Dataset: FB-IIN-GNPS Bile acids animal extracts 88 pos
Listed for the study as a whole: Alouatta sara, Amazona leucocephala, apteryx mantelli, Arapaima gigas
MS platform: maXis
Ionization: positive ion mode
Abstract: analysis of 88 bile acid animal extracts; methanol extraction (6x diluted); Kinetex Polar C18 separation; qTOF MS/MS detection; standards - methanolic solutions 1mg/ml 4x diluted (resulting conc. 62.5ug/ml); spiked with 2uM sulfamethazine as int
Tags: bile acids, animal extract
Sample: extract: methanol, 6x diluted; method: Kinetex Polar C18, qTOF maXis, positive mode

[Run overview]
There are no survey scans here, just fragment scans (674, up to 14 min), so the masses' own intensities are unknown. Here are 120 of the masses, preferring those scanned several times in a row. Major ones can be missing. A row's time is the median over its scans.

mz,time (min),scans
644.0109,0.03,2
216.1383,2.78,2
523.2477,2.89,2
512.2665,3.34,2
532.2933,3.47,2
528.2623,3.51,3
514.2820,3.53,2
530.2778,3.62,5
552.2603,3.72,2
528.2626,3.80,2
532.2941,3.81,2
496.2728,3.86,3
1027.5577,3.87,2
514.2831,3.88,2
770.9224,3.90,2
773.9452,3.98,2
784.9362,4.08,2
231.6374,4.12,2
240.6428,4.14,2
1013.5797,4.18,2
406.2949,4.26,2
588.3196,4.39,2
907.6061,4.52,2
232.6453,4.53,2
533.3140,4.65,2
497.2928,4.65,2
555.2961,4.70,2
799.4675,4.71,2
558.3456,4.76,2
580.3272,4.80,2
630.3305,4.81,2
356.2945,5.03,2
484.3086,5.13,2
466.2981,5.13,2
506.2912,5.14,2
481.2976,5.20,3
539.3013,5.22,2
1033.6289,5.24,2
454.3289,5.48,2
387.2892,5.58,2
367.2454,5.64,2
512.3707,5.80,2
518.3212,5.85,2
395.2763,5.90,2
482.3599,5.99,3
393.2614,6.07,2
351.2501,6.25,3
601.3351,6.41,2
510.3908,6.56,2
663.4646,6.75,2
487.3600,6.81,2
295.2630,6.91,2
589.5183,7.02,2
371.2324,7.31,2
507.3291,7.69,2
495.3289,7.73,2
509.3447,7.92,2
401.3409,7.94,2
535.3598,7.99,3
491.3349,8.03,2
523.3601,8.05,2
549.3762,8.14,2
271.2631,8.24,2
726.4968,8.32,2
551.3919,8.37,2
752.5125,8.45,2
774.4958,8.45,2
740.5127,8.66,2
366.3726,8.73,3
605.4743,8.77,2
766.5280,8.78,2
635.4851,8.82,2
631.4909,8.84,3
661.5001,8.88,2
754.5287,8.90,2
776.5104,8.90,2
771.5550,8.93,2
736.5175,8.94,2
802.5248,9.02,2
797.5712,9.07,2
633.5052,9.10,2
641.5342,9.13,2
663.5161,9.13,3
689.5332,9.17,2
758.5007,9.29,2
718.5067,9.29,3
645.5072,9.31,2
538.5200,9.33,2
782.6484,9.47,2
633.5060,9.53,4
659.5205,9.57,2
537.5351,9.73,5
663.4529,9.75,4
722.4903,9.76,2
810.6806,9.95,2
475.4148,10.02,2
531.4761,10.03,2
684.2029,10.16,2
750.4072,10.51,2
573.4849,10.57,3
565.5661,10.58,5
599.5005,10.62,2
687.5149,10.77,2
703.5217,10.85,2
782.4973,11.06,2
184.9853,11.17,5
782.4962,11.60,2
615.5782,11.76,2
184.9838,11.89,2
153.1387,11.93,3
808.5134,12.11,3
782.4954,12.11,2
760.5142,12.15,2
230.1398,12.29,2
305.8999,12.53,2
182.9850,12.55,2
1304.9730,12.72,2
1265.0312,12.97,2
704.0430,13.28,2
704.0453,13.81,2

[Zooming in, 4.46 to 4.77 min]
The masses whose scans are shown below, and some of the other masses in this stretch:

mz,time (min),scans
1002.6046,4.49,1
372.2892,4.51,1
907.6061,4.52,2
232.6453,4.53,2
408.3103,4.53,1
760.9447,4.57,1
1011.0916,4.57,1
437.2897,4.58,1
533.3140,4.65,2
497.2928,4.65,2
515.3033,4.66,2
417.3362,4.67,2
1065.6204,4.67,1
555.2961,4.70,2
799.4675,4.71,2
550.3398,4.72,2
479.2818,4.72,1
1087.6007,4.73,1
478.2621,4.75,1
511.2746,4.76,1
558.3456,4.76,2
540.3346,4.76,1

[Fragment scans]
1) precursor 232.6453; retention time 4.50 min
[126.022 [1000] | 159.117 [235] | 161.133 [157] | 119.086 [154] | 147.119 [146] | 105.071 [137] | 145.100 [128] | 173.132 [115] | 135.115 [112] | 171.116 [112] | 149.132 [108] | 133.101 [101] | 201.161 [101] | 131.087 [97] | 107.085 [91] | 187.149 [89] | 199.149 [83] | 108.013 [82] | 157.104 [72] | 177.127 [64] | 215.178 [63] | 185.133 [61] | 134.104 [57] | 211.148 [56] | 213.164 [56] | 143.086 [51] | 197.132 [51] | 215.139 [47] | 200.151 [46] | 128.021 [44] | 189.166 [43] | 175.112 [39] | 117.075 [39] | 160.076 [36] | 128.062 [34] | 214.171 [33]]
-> Unknown.

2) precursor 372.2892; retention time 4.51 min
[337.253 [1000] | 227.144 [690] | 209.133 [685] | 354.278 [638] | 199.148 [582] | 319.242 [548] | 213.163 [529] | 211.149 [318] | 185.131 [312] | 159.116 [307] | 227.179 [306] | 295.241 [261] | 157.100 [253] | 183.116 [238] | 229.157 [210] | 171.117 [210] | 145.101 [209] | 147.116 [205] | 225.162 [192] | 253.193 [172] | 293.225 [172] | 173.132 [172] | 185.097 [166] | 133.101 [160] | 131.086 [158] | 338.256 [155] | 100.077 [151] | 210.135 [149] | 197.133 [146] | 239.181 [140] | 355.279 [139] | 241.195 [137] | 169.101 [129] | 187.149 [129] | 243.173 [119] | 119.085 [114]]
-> The ion is C24H38NO2+. Likely class: Steroids and steroid derivatives.
Peaks:
354.278 C24H36NO+
337.253 C24H33O+
319.242 C24H31+
295.241 C22H31+
243.173 C17H23O+
241.195 C18H25+
227.179 C17H23+
227.144 C16H19O+
213.163 C16H21+
211.149 C16H19+
199.148 C15H19+
197.133 C15H17+
187.149 C14H19+
185.097 C13H13O+
183.116 C14H15+
173.132 C13H17+
171.117 C13H15+
169.101 C13H13+
159.116 C12H15+
157.100 C12H13+
147.116 C11H15+
145.101 C11H13+
133.101 C10H13+
131.086 C10H11+
119.085 C9H11+

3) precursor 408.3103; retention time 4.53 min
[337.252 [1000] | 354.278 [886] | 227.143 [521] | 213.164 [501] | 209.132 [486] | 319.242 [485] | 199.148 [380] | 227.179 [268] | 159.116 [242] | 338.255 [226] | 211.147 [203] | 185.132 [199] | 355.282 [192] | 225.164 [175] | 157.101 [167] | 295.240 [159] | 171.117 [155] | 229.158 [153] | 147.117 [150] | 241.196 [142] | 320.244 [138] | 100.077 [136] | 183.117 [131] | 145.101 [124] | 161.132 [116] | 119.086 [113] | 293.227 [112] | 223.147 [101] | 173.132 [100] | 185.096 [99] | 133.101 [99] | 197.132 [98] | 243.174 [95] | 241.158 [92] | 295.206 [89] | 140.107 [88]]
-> C24H42NO4+; most likely C24H41NO4 as [M+H]+. No structure assigned.
Peaks:
354.278 C24H36NO+
337.252 C24H33O+
319.242 C24H31+
295.206 C21H27O+
293.227 C22H29+
213.164 C16H21+
211.147 C16H19+
209.132 C16H17+
199.148 C15H19+
197.132 C15H17+
185.132 C14H17+
185.096 C13H13O+
183.117 C14H15+
173.132 C13H17+
171.117 C13H15+
161.132 C12H17+
159.116 C12H15+
157.101 C12H13+
147.117 C11H15+
145.101 C11H13+
140.107 C8H14NO+
133.101 C10H13+
119.086 C9H11+
Possible structures for C24H41NO4 [M+H]+ (probability):
CC(CCC(N)=O)C1CCC2C3C(O)CC4CC(O)CCC4(C)C3CC(O)C12C, p=45%
CC(CCC(=O)O)C1CCC2C3C(O)CC4CC(N)CCC4(C)C3CC(O)C12C, p=5%
something else, p=50%

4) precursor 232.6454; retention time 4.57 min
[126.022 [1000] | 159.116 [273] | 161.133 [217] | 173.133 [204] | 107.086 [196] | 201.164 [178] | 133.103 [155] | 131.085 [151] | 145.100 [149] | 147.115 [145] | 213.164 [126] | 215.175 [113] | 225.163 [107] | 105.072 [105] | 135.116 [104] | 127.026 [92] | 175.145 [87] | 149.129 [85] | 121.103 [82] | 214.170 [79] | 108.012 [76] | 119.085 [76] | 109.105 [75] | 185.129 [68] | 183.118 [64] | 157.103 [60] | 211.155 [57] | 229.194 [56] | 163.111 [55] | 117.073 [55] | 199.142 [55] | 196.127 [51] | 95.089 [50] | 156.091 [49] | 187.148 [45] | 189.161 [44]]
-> No confident match or formula.

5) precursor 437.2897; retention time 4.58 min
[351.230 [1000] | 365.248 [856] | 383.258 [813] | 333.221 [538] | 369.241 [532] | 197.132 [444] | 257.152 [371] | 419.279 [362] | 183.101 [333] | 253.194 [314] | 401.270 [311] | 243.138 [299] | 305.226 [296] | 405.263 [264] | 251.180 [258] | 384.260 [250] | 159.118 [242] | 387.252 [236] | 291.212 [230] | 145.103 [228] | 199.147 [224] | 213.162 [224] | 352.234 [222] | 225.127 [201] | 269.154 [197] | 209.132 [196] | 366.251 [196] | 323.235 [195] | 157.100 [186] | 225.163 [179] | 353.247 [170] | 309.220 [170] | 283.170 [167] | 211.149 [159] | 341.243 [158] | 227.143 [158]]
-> C25H41O6+; most likely C25H40O6 as [M+H]+. No structure assigned.
Peaks:
419.279 C25H39O5+
405.263 C24H37O5+
401.270 C25H37O4+
387.252 C24H35O4+
383.258 C25H35O3+
369.241 C24H33O3+
365.248 C25H33O2+
353.247 C24H33O2+
351.230 C24H31O2+
333.221 C24H29O+
305.226 C23H29+
227.143 C16H19O+
225.163 C17H21+
225.127 C16H17O+
211.149 C16H19+
209.132 C16H17+
197.132 C15H17+
183.101 C10H15O3+
159.118 C12H15+
157.100 C12H13+

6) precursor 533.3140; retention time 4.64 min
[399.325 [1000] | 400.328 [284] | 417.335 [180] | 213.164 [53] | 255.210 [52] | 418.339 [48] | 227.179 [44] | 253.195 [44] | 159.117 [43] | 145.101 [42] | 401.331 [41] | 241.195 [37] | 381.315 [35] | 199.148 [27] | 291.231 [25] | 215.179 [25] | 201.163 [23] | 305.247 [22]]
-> The ion is C27H49O8S+. Some main peaks are unassigned, so the spectrum may be mixed.

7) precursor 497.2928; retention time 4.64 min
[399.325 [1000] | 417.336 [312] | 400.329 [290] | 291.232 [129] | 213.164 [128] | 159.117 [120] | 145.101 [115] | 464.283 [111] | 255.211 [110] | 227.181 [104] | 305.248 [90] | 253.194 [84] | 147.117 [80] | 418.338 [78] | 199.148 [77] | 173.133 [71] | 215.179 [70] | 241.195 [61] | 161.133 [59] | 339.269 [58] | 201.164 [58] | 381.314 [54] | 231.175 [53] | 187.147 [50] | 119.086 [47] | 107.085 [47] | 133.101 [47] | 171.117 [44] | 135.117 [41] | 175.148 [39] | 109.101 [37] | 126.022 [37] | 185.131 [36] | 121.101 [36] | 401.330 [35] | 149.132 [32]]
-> The ion is C27H45O6S+.
Peaks:
417.336 C27H45O3+
399.325 C27H43O2+
339.269 C24H35O+
305.248 C20H33O2+
291.232 C19H31O2+
255.211 C19H27+
253.194 C19H25+
241.195 C18H25+
231.175 C16H23O+
215.179 C16H23+
213.164 C16H21+
201.164 C15H21+
199.148 C15H19+
187.147 C14H19+
173.133 C13H17+
171.117 C13H15+
161.133 C12H17+
159.117 C12H15+
147.117 C11H15+
145.101 C11H13+
135.117 C10H15+
133.101 C10H13+
119.086 C9H11+
107.085 C8H11+

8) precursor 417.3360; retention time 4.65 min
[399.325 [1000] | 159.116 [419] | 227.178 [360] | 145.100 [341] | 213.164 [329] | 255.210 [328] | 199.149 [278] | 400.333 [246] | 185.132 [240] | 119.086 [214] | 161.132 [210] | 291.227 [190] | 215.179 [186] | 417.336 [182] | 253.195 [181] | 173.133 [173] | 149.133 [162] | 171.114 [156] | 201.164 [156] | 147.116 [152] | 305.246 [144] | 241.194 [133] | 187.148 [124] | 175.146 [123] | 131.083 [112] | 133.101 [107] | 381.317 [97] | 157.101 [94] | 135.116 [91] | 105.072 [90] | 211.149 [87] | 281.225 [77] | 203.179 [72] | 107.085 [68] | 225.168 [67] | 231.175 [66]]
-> The ion is C27H45O3+.
Peaks:
417.336 precursor
400.333 C27H44O2+•
399.325 C27H43O2+
381.317 C27H41O+
255.210 C19H27+
231.175 C16H23O+
215.179 C16H23+
213.164 C16H21+
203.179 C15H23+
201.164 C15H21+
199.149 C15H19+
187.148 C14H19+
185.132 C14H17+
173.133 C13H17+
161.132 C12H17+
157.101 C12H13+
149.133 C11H17+
147.116 C11H15+
145.100 C11H13+
135.116 C10H15+
133.101 C10H13+
119.086 C9H11+
107.085 C8H11+

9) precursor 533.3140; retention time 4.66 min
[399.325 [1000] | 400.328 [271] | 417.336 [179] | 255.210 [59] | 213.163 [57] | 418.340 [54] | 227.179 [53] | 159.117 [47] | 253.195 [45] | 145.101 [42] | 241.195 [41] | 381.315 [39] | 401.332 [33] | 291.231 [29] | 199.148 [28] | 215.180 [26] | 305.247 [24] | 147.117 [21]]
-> The ion is C27H49O8S+. Some main peaks are unassigned, so the spectrum may be mixed.

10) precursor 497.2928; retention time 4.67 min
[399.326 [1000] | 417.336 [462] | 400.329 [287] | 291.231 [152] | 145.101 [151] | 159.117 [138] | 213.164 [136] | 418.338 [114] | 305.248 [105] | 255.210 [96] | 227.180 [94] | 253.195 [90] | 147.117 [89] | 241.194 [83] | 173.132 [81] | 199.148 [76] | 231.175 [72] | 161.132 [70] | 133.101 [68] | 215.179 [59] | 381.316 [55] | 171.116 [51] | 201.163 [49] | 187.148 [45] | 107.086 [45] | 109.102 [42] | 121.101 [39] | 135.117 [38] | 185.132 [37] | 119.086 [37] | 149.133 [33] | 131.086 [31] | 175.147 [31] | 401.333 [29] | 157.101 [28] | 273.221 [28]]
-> The ion is C27H45O6S+.
Peaks:
417.336 C27H45O3+
399.326 C27H43O2+
305.248 C20H33O2+
291.231 C19H31O2+
255.210 C19H27+
253.195 C19H25+
231.175 C16H23O+
227.180 C17H23+
215.179 C16H23+
213.164 C16H21+
201.163 C15H21+
199.148 C15H19+
187.148 C14H19+
173.132 C13H17+
171.116 C13H15+
161.132 C12H17+
159.117 C12H15+
147.117 C11H15+
145.101 C11H13+
133.101 C10H13+
109.102 C8H13+
107.086 C8H11+

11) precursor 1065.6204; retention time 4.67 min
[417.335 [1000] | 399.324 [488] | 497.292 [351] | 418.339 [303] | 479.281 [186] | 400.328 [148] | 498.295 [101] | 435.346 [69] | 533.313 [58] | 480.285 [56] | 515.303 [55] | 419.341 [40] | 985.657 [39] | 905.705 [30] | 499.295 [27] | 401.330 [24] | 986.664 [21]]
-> The ion is C54H97O16S2+. Likely class: Steroids and steroid derivatives.
Peaks:
435.346 C27H47O4+
417.335 C27H45O3+
Possible structures for C27H48O8S [2M+H]+ (probability):
5b-Cyprinol sulfate, CC(CCCC(CO)COS(=O)(=O)O)C1CCC2C3C(O)CC4CC(O)CCC4(C)C3CC(O)C12C, p=24%
CC(CCCC(CO)COS(=O)(=O)O)C1CCC2C3C(O)CC4CC(O)CCC4(C)C3C(O)CC12C, p=7%
CC(CCCC(C)(O)COS(=O)(=O)O)C1CCC2C3C(O)CC4CC(O)CCC4(C)C3CC(O)C12C, p=3%
something else, p=66%

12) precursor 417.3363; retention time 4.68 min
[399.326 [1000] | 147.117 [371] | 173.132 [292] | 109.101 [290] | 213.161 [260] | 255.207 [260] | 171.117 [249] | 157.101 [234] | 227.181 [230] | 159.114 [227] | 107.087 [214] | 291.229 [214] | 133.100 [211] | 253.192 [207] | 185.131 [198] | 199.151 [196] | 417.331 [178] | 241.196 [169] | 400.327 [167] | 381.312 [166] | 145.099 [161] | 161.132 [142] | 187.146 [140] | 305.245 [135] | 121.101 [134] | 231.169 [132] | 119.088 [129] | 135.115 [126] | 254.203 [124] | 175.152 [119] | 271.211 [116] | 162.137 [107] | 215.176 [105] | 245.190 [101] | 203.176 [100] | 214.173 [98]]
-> Formula only (level 4): ion C27H45O3+; adduct uncertain.
Peaks:
399.326 C27H43O2+
254.203 C19H26+•
245.190 C17H25O+
173.132 C13H17+
171.117 C13H15+
161.132 C12H17+
157.101 C12H13+
147.117 C11H15+
121.101 C9H13+
109.101 C8H13+

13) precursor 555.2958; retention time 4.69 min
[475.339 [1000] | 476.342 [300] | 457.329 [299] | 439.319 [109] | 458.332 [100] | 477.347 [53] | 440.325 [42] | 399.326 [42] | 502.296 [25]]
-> The ion is C27H48NaO8S+.
Peaks:
475.339 C27H48NaO5+
457.329 C27H46NaO4+

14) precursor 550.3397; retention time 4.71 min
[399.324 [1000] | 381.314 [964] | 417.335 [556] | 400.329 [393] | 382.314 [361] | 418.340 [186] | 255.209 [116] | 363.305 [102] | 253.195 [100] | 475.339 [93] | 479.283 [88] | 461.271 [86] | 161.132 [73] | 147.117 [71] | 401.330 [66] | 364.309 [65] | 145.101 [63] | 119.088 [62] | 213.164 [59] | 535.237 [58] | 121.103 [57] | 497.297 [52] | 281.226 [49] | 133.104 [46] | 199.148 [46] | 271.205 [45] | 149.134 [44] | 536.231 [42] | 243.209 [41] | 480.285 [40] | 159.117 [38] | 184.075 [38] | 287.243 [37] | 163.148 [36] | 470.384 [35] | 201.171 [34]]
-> The ion is C27H52NO8S+.

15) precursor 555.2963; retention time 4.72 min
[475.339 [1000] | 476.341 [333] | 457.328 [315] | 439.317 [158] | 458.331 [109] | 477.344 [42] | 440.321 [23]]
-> The ion is C27H48NaO8S+.
Peaks:
475.339 C27H48NaO5+
457.328 C27H46NaO4+

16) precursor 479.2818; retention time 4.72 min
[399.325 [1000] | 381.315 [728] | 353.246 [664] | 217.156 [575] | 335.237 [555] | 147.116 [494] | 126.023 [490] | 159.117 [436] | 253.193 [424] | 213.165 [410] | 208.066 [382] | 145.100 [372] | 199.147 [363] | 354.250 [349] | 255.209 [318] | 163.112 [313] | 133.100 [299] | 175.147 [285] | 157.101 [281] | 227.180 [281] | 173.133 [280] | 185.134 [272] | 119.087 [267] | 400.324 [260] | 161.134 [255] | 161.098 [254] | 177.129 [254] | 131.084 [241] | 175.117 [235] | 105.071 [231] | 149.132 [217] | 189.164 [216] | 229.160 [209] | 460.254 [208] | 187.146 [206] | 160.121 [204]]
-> Best ion formula, uncertain: C27H43O5S+. This ion alone may not settle the call.

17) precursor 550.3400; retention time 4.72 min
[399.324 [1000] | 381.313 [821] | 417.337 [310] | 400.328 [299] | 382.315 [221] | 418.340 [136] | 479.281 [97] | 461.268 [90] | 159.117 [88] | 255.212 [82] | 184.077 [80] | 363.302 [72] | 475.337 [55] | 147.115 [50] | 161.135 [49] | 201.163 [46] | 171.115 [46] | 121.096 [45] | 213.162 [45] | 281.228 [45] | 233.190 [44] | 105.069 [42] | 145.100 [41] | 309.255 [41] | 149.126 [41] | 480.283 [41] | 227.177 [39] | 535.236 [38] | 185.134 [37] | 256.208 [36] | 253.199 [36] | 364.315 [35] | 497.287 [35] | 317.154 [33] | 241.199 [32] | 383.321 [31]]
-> The ion is C27H52NO8S+. This scan alone may not settle the call.

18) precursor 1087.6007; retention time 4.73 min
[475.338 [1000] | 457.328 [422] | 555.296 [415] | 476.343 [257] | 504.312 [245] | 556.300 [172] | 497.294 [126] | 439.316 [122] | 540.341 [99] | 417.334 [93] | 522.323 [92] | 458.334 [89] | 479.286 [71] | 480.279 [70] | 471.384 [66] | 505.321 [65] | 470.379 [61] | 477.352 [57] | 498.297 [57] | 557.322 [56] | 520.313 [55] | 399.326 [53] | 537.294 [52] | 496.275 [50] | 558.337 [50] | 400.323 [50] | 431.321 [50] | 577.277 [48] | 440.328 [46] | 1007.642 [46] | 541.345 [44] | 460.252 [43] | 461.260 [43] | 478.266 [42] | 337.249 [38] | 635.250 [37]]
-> The ion is C54H96NaO16S2+.
Peaks:
505.321 C26H49O7S+
471.384 C31H51O3+
461.260 C19H41O12+
457.328 C27H46NaO4+
417.334 C25H46NaO3+
399.326 C27H43O2+

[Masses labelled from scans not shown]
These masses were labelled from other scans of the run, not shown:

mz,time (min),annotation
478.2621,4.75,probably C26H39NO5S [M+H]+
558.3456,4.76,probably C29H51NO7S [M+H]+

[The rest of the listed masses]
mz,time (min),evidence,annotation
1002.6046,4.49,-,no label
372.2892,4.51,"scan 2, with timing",probably [M+H-2H2O]+ of the molecule that gives 408.3103 (C24H41NO4)
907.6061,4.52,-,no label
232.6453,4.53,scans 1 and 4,no label
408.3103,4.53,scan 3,probably C24H41NO4 [M+H]+
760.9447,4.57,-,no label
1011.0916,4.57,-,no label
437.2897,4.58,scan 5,probably C25H40O6 [M+H]+
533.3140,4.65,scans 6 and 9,probably C27H49O8S+ (the spectrum may be mixed)
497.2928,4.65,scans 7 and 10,C27H45O6S+
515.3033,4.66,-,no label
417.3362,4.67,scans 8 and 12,C27H45O3+
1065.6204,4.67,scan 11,C54H97O16S2+
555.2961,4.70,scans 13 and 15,C27H48NaO8S+
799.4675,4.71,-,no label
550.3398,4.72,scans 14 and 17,probably C27H52NO8S+
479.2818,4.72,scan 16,tentatively C27H43O5S+
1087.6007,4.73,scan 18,C54H96NaO16S2+
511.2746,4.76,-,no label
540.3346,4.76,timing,probably [M+H-H2O]+ of the molecule that gives 558.3456 (C29H51NO7S)

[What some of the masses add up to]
- At 4.53 min, 2 masses probably come from one molecule, C24H41NO4: 408.3103 [M+H]+ and 372.2892 [M+H-2H2O]+.
- At 4.76 min, 2 masses probably come from one molecule, C29H51NO7S: 558.3456 [M+H]+ and 540.3346 [M+H-H2O]+.